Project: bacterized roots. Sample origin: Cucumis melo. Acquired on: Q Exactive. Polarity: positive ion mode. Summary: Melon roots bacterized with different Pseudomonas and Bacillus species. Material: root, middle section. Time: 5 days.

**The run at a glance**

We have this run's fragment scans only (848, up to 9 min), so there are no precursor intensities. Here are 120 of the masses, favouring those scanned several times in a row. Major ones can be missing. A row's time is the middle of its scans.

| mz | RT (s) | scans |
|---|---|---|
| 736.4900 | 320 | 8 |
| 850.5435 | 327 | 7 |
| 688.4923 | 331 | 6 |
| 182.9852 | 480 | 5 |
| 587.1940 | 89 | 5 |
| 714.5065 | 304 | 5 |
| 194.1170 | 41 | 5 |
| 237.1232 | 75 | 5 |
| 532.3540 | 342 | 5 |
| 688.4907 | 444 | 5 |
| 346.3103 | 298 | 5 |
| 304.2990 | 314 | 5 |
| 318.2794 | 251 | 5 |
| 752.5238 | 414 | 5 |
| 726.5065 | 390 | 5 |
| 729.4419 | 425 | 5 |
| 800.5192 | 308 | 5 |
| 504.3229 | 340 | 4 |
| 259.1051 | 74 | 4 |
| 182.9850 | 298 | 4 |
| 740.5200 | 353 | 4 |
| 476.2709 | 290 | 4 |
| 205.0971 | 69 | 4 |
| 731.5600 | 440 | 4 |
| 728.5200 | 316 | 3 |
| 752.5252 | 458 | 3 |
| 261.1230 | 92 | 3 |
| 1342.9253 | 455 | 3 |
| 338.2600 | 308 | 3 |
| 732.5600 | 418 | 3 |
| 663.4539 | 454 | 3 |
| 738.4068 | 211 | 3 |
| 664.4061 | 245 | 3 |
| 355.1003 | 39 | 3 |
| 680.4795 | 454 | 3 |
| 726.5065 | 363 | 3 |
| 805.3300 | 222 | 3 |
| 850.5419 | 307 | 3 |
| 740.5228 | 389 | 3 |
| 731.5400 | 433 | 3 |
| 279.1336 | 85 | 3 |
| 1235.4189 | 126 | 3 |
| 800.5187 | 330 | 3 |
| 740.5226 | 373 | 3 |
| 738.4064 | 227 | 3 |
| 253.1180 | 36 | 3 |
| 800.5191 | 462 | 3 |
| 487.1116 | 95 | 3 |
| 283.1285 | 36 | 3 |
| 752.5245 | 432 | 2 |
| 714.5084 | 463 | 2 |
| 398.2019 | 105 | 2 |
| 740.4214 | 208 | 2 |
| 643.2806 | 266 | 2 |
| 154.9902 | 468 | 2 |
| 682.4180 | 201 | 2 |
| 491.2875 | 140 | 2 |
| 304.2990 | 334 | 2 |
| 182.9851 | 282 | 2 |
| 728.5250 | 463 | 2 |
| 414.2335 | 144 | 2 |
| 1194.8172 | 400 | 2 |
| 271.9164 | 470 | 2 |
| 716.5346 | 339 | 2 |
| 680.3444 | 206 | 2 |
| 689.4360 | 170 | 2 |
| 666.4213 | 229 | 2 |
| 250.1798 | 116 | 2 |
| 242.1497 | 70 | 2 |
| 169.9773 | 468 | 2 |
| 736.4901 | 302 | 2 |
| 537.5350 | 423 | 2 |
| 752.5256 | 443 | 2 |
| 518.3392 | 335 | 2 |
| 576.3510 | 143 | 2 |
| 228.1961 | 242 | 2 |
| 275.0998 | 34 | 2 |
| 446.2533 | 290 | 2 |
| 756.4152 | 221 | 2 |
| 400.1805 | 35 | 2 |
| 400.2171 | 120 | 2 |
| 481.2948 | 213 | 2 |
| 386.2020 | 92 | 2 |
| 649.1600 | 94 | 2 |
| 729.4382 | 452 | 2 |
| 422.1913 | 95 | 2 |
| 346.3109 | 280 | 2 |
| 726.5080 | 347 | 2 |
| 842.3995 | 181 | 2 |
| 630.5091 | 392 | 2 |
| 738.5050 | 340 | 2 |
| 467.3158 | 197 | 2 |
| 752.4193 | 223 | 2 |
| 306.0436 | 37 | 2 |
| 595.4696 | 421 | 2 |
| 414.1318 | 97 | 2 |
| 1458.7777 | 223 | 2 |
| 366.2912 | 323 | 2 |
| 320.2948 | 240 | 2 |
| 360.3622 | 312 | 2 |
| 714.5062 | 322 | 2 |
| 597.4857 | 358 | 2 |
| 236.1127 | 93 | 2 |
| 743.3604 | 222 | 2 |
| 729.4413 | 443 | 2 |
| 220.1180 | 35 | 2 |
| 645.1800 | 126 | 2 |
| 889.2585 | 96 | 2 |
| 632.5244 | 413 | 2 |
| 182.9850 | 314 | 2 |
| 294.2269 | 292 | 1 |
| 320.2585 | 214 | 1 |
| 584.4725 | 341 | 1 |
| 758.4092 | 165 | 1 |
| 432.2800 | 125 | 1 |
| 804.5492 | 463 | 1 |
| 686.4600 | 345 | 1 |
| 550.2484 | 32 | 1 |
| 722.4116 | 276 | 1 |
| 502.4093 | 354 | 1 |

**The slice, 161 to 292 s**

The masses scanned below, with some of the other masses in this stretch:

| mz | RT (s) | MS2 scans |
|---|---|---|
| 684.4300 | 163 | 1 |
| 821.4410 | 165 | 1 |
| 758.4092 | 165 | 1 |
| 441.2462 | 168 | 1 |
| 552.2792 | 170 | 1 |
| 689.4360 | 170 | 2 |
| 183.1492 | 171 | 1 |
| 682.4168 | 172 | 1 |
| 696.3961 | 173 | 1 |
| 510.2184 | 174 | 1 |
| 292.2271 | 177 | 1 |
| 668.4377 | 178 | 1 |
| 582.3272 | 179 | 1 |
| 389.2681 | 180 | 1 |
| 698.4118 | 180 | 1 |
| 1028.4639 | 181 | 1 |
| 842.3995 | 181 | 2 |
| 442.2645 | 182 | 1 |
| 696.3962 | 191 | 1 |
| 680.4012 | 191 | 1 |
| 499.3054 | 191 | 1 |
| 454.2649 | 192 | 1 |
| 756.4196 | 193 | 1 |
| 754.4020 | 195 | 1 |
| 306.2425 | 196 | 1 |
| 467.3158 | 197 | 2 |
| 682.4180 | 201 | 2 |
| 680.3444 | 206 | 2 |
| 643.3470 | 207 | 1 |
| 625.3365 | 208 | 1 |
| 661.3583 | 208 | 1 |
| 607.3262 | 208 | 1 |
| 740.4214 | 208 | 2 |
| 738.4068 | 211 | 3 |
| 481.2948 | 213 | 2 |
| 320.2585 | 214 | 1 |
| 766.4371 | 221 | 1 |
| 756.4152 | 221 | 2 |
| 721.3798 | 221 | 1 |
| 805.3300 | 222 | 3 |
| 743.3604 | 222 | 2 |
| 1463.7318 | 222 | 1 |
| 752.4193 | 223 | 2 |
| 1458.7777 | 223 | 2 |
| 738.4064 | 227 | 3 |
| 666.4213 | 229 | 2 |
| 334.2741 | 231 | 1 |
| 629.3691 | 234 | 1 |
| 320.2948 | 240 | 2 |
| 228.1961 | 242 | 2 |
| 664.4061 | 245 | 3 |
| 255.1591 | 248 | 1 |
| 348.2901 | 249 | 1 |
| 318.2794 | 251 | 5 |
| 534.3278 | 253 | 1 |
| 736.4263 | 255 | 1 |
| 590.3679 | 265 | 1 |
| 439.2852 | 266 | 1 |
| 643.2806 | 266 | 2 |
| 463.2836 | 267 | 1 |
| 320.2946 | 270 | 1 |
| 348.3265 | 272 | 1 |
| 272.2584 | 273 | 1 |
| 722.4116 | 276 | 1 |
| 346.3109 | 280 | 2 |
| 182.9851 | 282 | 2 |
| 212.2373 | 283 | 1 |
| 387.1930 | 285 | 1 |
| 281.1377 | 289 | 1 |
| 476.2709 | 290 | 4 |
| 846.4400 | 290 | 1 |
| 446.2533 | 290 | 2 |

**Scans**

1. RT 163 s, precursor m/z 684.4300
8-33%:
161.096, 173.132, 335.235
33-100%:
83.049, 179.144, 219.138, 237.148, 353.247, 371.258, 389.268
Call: Ion C36H62NO11+, likely [M+NH4]+ of C36H58O11; structure open.
Peaks: 83.049: C5H7O+; 161.096: C11H13O+; 173.132: C13H17+; 179.144: C12H19O+; 219.138: C14H19O2+; 237.148: C14H21O3+; 335.235: C24H31O+; 353.247: C24H33O2+; 371.258: C24H35O3+; 389.268: C24H37O4+

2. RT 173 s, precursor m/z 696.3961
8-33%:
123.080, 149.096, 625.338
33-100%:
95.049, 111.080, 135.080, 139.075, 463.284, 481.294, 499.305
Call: Ion C36H58NO12+, likely [M+NH4]+ of C36H54O12; structure open. Likely class: Steroids and steroid derivatives.
Ranked candidates for C36H54O12 [M+NH4]+: arvenin III, CC(C)(O)C=CC(=O)C(C)(O)C1C(O)CC2(C)C3CC=C4C(CC(OC5OC(CO)C(O)C(O)C5O)C(=O)C4(C)C)C3(C)C(=O)CC12C 12%; none of these 88%
Peaks: 95.049: C6H7O+; 111.080: C7H11O+; 123.080: C8H11O+; 135.080: C9H11O+; 139.075: C8H11O2+; 149.096: C10H13O+; 499.305: C30H43O6+; 625.338: C36H49O9+

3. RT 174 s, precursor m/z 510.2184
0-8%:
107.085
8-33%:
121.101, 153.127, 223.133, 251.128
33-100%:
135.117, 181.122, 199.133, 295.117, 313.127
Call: Ion formula probably C21H36NO13+.
Peaks: 107.085: C8H11+; 121.101: C9H13+; 135.117: C10H15+; 153.127: C10H17O+; 181.122: C11H17O2+; 199.133: C11H19O3+; 223.133: C13H19O3+; 251.128: C14H19O4+; 313.127: C15H21O7+

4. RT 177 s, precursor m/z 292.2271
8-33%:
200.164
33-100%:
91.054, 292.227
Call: Ion C18H30NO2+, likely [M+H]+ of C18H29NO2; structure open.
Peaks: 91.054: C7H7+; 200.164: C11H22NO2+ loss of C7H8; 292.227: precursor

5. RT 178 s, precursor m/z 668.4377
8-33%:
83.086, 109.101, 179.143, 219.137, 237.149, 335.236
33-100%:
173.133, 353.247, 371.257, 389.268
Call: Ion C36H62NO10+, likely [M+NH4]+ of C36H58O10; structure open. Likely class: Steroids and steroid derivatives.
Peaks: 83.086: C6H11+; 109.101: C8H13+; 173.133: C13H17+; 179.143: C12H19O+; 219.137: C14H19O2+; 237.149: C14H21O3+; 335.236: C24H31O+; 353.247: C24H33O2+; 371.257: C24H35O3+; 389.268: C24H37O4+

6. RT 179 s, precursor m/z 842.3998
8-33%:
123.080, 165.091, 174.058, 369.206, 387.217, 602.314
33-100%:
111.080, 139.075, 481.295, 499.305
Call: Ion formula probably C41H64NO15S+.
Peaks: 111.080: C7H11O+; 123.080: C8H11O+; 139.075: C8H11O2+; 165.091: C10H13O2+; 174.058: C7H12NO2S+; 369.206: C23H29O4+; 387.217: C23H31O5+; 481.295: C30H41O5+; 499.305: C30H43O6+

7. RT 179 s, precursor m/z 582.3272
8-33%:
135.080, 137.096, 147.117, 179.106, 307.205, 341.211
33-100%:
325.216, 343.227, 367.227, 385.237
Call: Tentatively CC(=O)C1C(O)CC2(C)C3CC=C4C(CC(OC5OC(CO)C(O)C(O)C5O)C(=O)C4(C)C)C3(C)C(=O)CC12C or a related isomer (C30H44O10, [M+NH4]+). Likely class: Steroids and steroid derivatives.
Ranked candidates for C30H44O10 [M+NH4]+: CC(=O)C1C(O)CC2(C)C3CC=C4C(CC(OC5OC(CO)C(O)C(O)C5O)C(=O)C4(C)C)C3(C)C(=O)CC12C 39%; none of these 61%
Peaks: 135.080: C9H11O+; 137.096: C9H13O+; 147.117: C11H15+; 179.106: C11H15O2+; 307.205: C22H27O+; 325.216: C22H29O2+; 341.211: C22H29O3+; 343.227: C22H31O3+; 385.237: C24H33O4+

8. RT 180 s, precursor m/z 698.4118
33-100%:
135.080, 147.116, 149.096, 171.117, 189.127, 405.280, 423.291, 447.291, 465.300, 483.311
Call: Ion formula C36H60NO12+; adduct and structure open.
Peaks: 135.080: C9H11O+; 147.116: C11H15+; 149.096: C10H13O+; 171.117: C13H15+; 189.127: C13H17O+

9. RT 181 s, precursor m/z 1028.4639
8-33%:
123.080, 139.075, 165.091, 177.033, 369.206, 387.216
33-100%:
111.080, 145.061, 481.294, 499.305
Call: Ion C48H74N3O19S+, likely [M+H]+ of C48H73N3O19S; structure open.
Peaks: 111.080: C7H11O+; 123.080: C8H11O+; 139.075: C8H11O2+; 145.061: C5H9N2O3+; 165.091: C10H13O2+

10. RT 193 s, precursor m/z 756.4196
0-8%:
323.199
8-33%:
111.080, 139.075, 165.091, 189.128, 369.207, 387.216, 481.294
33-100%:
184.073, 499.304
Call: Fragments with one fitting formula: 111.080 C7H11O+.

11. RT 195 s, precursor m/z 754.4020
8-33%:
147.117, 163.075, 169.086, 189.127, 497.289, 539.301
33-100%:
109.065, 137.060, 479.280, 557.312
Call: Ion C38H60NO14+, likely [M+NH4]+ of C38H56O14; structure open.
Peaks: 109.065: C7H9O+; 137.060: C8H9O2+; 147.117: C11H15+; 163.075: C10H11O2+; 169.086: C9H13O3+; 189.127: C13H17O+; 497.289: C30H41O6+; 557.312: C32H45O8+

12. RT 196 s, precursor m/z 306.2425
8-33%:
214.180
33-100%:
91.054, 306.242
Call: Ion C19H32NO2+, likely [M]+ of C19H32NO2; structure open.
Ranked candidates: C[N+](C)(CCCCCCCCCC(=O)O)Cc1ccccc1 as [M]+ (in silico) 16%; O=C(O)CCCCCCCCCCCNCc1ccccc1 as [M+H]+ (in silico) 3%; none of these 81%
Peaks: 91.054: C7H7+; 214.180: C12H24NO2+ loss of C7H8; 306.242: precursor

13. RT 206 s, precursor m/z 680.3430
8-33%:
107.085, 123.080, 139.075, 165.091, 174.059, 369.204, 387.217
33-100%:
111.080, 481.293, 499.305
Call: Ion formula probably C35H54NO10S+. Another ion of the same compound would help confirm this.
Peaks: 107.085: C8H11+; 111.080: C7H11O+; 123.080: C8H11O+; 139.075: C8H11O2+; 165.091: C10H13O2+; 174.059: C7H12NO2S+; 369.204: C23H29O4+; 387.217: C23H31O5+

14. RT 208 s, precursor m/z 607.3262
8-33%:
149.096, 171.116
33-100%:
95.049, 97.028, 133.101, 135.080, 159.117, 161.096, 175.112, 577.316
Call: Ion formula probably C36H47O8+. Another ion of the same compound would help confirm this.
Peaks: 95.049: C6H7O+; 97.028: C5H5O2+; 133.101: C10H13+; 135.080: C9H11O+; 149.096: C10H13O+; 159.117: C12H15+; 161.096: C11H13O+; 171.116: C13H15+; 175.112: C12H15O+; 577.316: C35H45O7+ loss of CH2O

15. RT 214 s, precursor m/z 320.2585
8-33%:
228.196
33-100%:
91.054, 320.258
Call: Ion C20H34NO2+, likely [M+H]+ of C20H33NO2; structure open.
Peaks: 91.054: C7H7+; 228.196: C13H26NO2+ loss of C7H8; 320.258: precursor

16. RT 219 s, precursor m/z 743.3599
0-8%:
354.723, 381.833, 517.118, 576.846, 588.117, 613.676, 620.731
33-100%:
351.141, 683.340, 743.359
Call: [M+Na]+ of C38H56O13; probably Cucurbitacin B 2-O-beta-D-glucoside, CC(=O)OC(C)(C)C=CC(=O)C(C)(O)C1C(O)CC2(C)C3CC=C4C(CC(OC5OC(CO)C(O)C(O)C5O)C(=O)C4(C)C)C3(C)C(=O)CC12C or a near isomer. Likely class: Steroids and steroid derivatives.
Ranked candidates for C38H56O13 [M+Na]+: Cucurbitacin B 2-O-beta-D-glucoside, CC(=O)OC(C)(C)C=CC(=O)C(C)(O)C1C(O)CC2(C)C3CC=C4C(CC(OC5OC(CO)C(O)C(O)C5O)C(=O)C4(C)C)C3(C)C(=O)CC12C 16%; CC(=O)OC(C)(C)C=CC(=O)C(C)(O)C1C(OC2OC(CO)C(O)C(O)C2O)CC2(C)C3CC=C4C(CC(O)C(=O)C4(C)C)C3(C)C(=O)CC12C 4%; CC(=O)OC1CC2(C)C3CC=C4C(CC(OC5OC(CO)C(O)C(O)C5O)C(=O)C4(C)C)C3(C)C(=O)CC2(C)C1C(C)(O)C(=O)C=CC(C)(C)O (in silico) 3%; none of these 77%
Peaks: 351.141: C16H24NaO7+; 683.340: C36H52NaO11+ loss of C2H4O2; 743.359: precursor

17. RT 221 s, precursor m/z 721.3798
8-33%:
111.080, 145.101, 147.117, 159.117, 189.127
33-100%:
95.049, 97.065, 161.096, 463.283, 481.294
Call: Appears at about the same time as scan 16, and together they fit one molecule, C38H56O13, as [M+Na]+ there and [M+H]+ here. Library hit: Cucurbitacin B 2-O-beta-D-glucoside; C38H56O13; [M+H]+; CC(=O)OC(C)(C)C=CC(=O)C(C)(O)C1C(O)CC2(C)C3CC=C4C(CC(OC5OC(CO)C(O)C(O)C5O)C(=O)C4(C)C)C3(C)C(=O)CC12C. No standard was run, so an isomer is possible. (Steroids and steroid derivatives).
Peaks: 95.049: C6H7O+; 97.065: C6H9O+; 111.080: C7H11O+; 145.101: C11H13+; 147.117: C11H15+; 159.117: C12H15+; 161.096: C11H13O+; 189.127: C13H17O+; 463.283: C30H39O4+; 481.294: C30H41O5+

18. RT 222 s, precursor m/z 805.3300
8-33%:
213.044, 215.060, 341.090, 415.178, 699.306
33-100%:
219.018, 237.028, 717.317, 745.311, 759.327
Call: Mass differences fit CH2O2 to 759.327, C2H4O2 to 745.311.

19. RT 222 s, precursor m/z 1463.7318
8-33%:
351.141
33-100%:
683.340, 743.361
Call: Appears at about the same time as scan 16, and the two masses fit one molecule, C38H56O13, as [M+Na]+ there and [2M+Na]+ here. That would make the ion C76H112NaO26+.

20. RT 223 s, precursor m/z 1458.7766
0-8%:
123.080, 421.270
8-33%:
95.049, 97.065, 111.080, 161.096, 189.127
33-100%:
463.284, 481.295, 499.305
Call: Tentatively Cucurbitacin B 2-O-beta-D-glucoside, CC(=O)OC(C)(C)C=CC(=O)C(C)(O)C1C(O)CC2(C)C3CC=C4C(CC(OC5OC(CO)C(O)C(O)C5O)C(=O)C4(C)C)C3(C)C(=O)CC12C or a related isomer (C38H56O13, [2M+NH4]+). Likely class: Steroids and steroid derivatives. Another ion of the same compound would help confirm this.
Peaks: 95.049: C6H7O+; 97.065: C6H9O+; 111.080: C7H11O+; 123.080: C8H11O+; 161.096: C11H13O+; 189.127: C13H17O+; 463.284: C30H39O4+; 481.295: C30H41O5+; 499.305: C30H43O6+

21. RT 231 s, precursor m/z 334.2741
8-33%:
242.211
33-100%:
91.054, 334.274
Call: Ion C21H36NO2+, likely [M]+ of C21H36NO2; structure open.
Ranked candidates: benzyl-(2-decoxy-2-oxoethyl)-dimethylazanium, CCCCCCCCCCOC(=O)C[N+](C)(C)Cc1ccccc1 as [M]+ 38%; benzyl N-tridecylcarbamate, CCCCCCCCCCCCCNC(=O)OCc1ccccc1 as [M+H]+ 14%; benzyl-dimethyl-(3-nonoxy-3-oxopropyl)azanium, CCCCCCCCCOC(=O)CC[N+](C)(C)Cc1ccccc1 as [M]+ 8%; none of these 40%
Peaks: 91.054: C7H7+; 242.211: C14H28NO2+ loss of C7H8; 334.274: precursor

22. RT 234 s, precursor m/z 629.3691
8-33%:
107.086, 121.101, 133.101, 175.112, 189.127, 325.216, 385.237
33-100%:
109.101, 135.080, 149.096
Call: Ion formula probably C36H53O9+.
Peaks: 107.086: C8H11+; 109.101: C8H13+; 121.101: C9H13+; 133.101: C10H13+; 135.080: C9H11O+; 149.096: C10H13O+; 175.112: C12H15O+; 189.127: C13H17O+; 325.216: C22H29O2+; 385.237: C24H33O4+

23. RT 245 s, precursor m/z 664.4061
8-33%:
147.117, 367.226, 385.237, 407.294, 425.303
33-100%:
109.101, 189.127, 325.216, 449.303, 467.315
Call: Ion C36H58NO10+, likely [M+NH4]+ of C36H54O10; structure open. Likely class: Steroids and steroid derivatives.
Ranked candidates for C36H54O10 [M+NH4]+: CC(C)=CC1CC(C)(O)C2C(CC3(C)C4CC=C5C(CC(OC6OC(CO)C(O)C(O)C6O)C(=O)C5(C)C)C4(C)C(=O)CC23C)O1 (in silico) 12%; none of these 88%
Peaks: 109.101: C8H13+; 147.117: C11H15+; 189.127: C13H17O+; 325.216: C22H29O2+; 367.226: C24H31O3+; 385.237: C24H33O4+; 407.294: C28H39O2+; 425.303: C28H41O3+; 467.315: C30H43O4+

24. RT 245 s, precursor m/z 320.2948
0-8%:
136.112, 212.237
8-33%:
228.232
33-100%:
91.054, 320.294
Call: Ion C21H38NO+, likely [M]+ of C21H38NO; structure open. Likely class: Benzene and substituted derivatives.
Peaks: 91.054: C7H7+; 212.237: C14H30N+; 228.232: C14H30NO+ loss of C7H8; 320.294: precursor

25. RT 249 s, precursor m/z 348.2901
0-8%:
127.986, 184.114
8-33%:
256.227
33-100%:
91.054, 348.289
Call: Ion C22H38NO2+, likely [M]+ of C22H38NO2; structure open.
Ranked candidates for C22H38NO2 [M]+: Benzyl-(1-methoxycarbonyl-undecyl)-dimethyl-ammonium, CCCCCCCCCCC(C(=O)OC)[N+](C)(C)Cc1ccccc1 16%; C[N+](C)(CCCCCCCCCCCCC(=O)O)Cc1ccccc1 (in silico) 13%; none of these 71%
Peaks: 91.054: C7H7+; 256.227: C15H30NO2+ loss of C7H8; 348.289: precursor

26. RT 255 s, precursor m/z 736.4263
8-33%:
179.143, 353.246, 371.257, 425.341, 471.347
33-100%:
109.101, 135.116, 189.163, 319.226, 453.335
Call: Ion C39H62NO12+, likely [M+NH4]+ of C39H58O12; structure open.
Peaks: 109.101: C8H13+; 135.116: C10H15+; 179.143: C12H19O+; 189.163: C14H21+; 319.226: C20H31O3+; 353.246: C24H33O2+; 371.257: C24H35O3+; 425.341: C29H45O2+; 453.335: C30H45O3+; 471.347: C30H47O4+

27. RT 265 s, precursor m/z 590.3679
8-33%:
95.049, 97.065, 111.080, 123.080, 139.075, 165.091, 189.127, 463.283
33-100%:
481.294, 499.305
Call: [M+NH4]+ of C33H48O8; best candidate, uncertain: CCC(=O)OC(C)(C)C=CC(=O)C(C)(O)C1C(O)CC2(C)C3CC=C4C(CC(O)C(=O)C4(C)C)C3(C)C(=O)CC12C. Likely class: Steroids and steroid derivatives.
Ranked candidates for C33H48O8 [M+NH4]+: CCC(=O)OC(C)(C)C=CC(=O)C(C)(O)C1C(O)CC2(C)C3CC=C4C(CC(O)C(=O)C4(C)C)C3(C)C(=O)CC12C 62%; none of these 38%
Peaks: 95.049: C6H7O+; 97.065: C6H9O+; 111.080: C7H11O+; 123.080: C8H11O+; 139.075: C8H11O2+; 165.091: C10H13O2+; 189.127: C13H17O+; 463.283: C30H39O4+; 481.294: C30H41O5+; 499.305: C30H43O6+ loss of C3H9NO2

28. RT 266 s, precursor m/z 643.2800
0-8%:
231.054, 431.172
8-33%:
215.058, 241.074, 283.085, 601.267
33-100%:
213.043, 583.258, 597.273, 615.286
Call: Mass differences fit CO to 615.286, C2H2O to 601.267, CH2O2 to 597.273, C2H4O2 to 583.258. Candidate ion formulas, none certain: C40H39N2O6+ 0.47; C32H43N4O8S+ 0.10.

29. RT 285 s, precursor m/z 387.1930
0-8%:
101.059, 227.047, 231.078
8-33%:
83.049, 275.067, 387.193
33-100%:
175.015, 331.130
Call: Ion formula probably C21H27N2O5+.
Peaks: 83.049: C5H7O+; 101.059: C5H9O2+; 275.067: C13H11N2O5+; 331.130: C17H19N2O5+ loss of C4H8; 387.193: precursor

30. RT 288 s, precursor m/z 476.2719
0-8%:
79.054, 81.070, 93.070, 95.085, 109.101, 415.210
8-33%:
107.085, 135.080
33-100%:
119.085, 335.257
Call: Fragments with one fitting formula: 119.085 C9H11+, 107.085 C8H11+, 95.085 C7H11+, 93.070 C7H9+, 81.070 C6H9+.

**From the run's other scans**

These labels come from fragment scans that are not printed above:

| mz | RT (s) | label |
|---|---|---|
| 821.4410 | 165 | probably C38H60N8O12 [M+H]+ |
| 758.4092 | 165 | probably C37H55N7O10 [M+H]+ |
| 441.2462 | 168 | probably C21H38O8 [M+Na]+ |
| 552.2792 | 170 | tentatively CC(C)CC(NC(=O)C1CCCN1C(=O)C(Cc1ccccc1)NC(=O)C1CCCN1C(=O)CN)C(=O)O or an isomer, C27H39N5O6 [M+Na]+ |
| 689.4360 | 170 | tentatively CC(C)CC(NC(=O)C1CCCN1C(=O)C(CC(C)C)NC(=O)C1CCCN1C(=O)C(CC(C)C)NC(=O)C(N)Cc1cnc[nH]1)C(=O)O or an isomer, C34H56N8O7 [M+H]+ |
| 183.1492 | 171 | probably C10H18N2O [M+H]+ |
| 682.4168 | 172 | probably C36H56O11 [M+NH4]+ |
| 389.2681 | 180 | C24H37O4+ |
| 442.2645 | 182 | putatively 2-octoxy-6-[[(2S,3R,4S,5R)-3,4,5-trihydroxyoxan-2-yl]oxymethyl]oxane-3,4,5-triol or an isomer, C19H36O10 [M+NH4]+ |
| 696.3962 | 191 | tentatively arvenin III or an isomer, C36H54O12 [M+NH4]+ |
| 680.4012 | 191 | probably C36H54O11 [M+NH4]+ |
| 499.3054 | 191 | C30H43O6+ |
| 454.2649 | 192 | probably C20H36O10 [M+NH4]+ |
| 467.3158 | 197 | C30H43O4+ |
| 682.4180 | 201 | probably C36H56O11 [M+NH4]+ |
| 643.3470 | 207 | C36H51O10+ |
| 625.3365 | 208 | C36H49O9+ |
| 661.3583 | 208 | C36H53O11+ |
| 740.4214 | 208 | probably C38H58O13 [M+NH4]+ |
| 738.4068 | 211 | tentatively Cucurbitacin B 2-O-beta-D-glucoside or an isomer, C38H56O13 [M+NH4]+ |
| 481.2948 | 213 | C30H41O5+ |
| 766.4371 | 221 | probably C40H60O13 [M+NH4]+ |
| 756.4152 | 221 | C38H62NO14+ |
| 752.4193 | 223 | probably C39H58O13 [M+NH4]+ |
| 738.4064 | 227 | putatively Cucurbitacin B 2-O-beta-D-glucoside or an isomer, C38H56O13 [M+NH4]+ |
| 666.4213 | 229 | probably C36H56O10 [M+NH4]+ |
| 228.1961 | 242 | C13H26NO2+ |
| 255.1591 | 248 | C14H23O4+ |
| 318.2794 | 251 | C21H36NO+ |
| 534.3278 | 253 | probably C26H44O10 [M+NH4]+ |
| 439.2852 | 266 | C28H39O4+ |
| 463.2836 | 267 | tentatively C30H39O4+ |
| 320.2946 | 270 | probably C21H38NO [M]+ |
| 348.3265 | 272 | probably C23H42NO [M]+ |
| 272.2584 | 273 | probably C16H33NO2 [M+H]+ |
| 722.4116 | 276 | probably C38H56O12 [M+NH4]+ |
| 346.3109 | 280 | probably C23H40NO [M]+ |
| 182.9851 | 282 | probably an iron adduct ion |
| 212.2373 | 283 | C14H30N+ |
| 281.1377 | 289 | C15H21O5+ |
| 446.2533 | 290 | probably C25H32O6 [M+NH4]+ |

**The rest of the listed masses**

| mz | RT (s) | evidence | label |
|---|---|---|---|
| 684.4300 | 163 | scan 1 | probably C36H58O11 [M+NH4]+ |
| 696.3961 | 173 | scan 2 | probably C36H54O12 [M+NH4]+ |
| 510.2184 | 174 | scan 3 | tentatively C21H36NO13+ |
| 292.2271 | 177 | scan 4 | probably C18H29NO2 [M+H]+ |
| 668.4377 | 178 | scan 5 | probably C36H58O10 [M+NH4]+ |
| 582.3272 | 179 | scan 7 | tentatively CC(=O)C1C(O)CC2(C)C3CC=C4C(CC(OC5OC(CO)C(O)C(O)C5O)C(=O)C4(C)C)C3(C)C(=O)CC12C or an isomer, C30H44O10 [M+NH4]+ |
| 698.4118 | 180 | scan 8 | C36H60NO12+ |
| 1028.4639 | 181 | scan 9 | probably C48H73N3O19S [M+H]+ |
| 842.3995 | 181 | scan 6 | tentatively C41H64NO15S+ |
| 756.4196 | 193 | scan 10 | unassigned |
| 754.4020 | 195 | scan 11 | probably C38H56O14 [M+NH4]+ |
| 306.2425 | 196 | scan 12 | probably C19H32NO2 [M]+ |
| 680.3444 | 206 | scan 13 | tentatively C35H54NO10S+ |
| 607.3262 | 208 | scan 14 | tentatively C36H47O8+ |
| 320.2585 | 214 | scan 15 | probably C20H33NO2 [M+H]+ |
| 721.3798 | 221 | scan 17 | putatively Cucurbitacin B 2-O-beta-D-glucoside or an isomer, C38H56O13 [M+H]+ |
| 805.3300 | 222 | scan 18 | unassigned |
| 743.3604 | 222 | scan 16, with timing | probably [M+Na]+ of the molecule that gives 721.3798 (putatively Cucurbitacin B 2-O-beta-D-glucoside or an isomer) |
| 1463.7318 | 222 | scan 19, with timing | probably [2M+Na]+ of the molecule that gives 721.3798 (putatively Cucurbitacin B 2-O-beta-D-glucoside or an isomer) |
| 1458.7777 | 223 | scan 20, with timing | probably [2M+NH4]+ of the molecule that gives 721.3798 (putatively Cucurbitacin B 2-O-beta-D-glucoside or an isomer) |
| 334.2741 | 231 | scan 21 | probably C21H36NO2 [M]+ |
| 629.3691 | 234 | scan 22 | tentatively C36H53O9+ |
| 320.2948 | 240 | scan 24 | probably C21H38NO [M]+ |
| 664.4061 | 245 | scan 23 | probably C36H54O10 [M+NH4]+ |
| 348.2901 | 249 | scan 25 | probably C22H38NO2 [M]+ |
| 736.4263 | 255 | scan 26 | probably C39H58O12 [M+NH4]+ |
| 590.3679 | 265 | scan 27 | tentatively CCC(=O)OC(C)(C)C=CC(=O)C(C)(O)C1C(O)CC2(C)C3CC=C4C(CC(O)C(=O)C4(C)C)C3(C)C(=O)CC12C, C33H48O8 [M+NH4]+ |
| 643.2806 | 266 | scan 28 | unassigned |
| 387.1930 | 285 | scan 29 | tentatively C21H27N2O5+ |
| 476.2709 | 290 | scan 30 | unassigned |
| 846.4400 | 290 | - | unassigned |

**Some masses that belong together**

- At 221 s, 4 masses probably come from one molecule, putatively Cucurbitacin B 2-O-beta-D-glucoside or an isomer (C38H56O13): 721.3798 [M+H]+, 743.3604 [M+Na]+, 1463.7318 [2M+Na]+ and 1458.7777 [2M+NH4]+.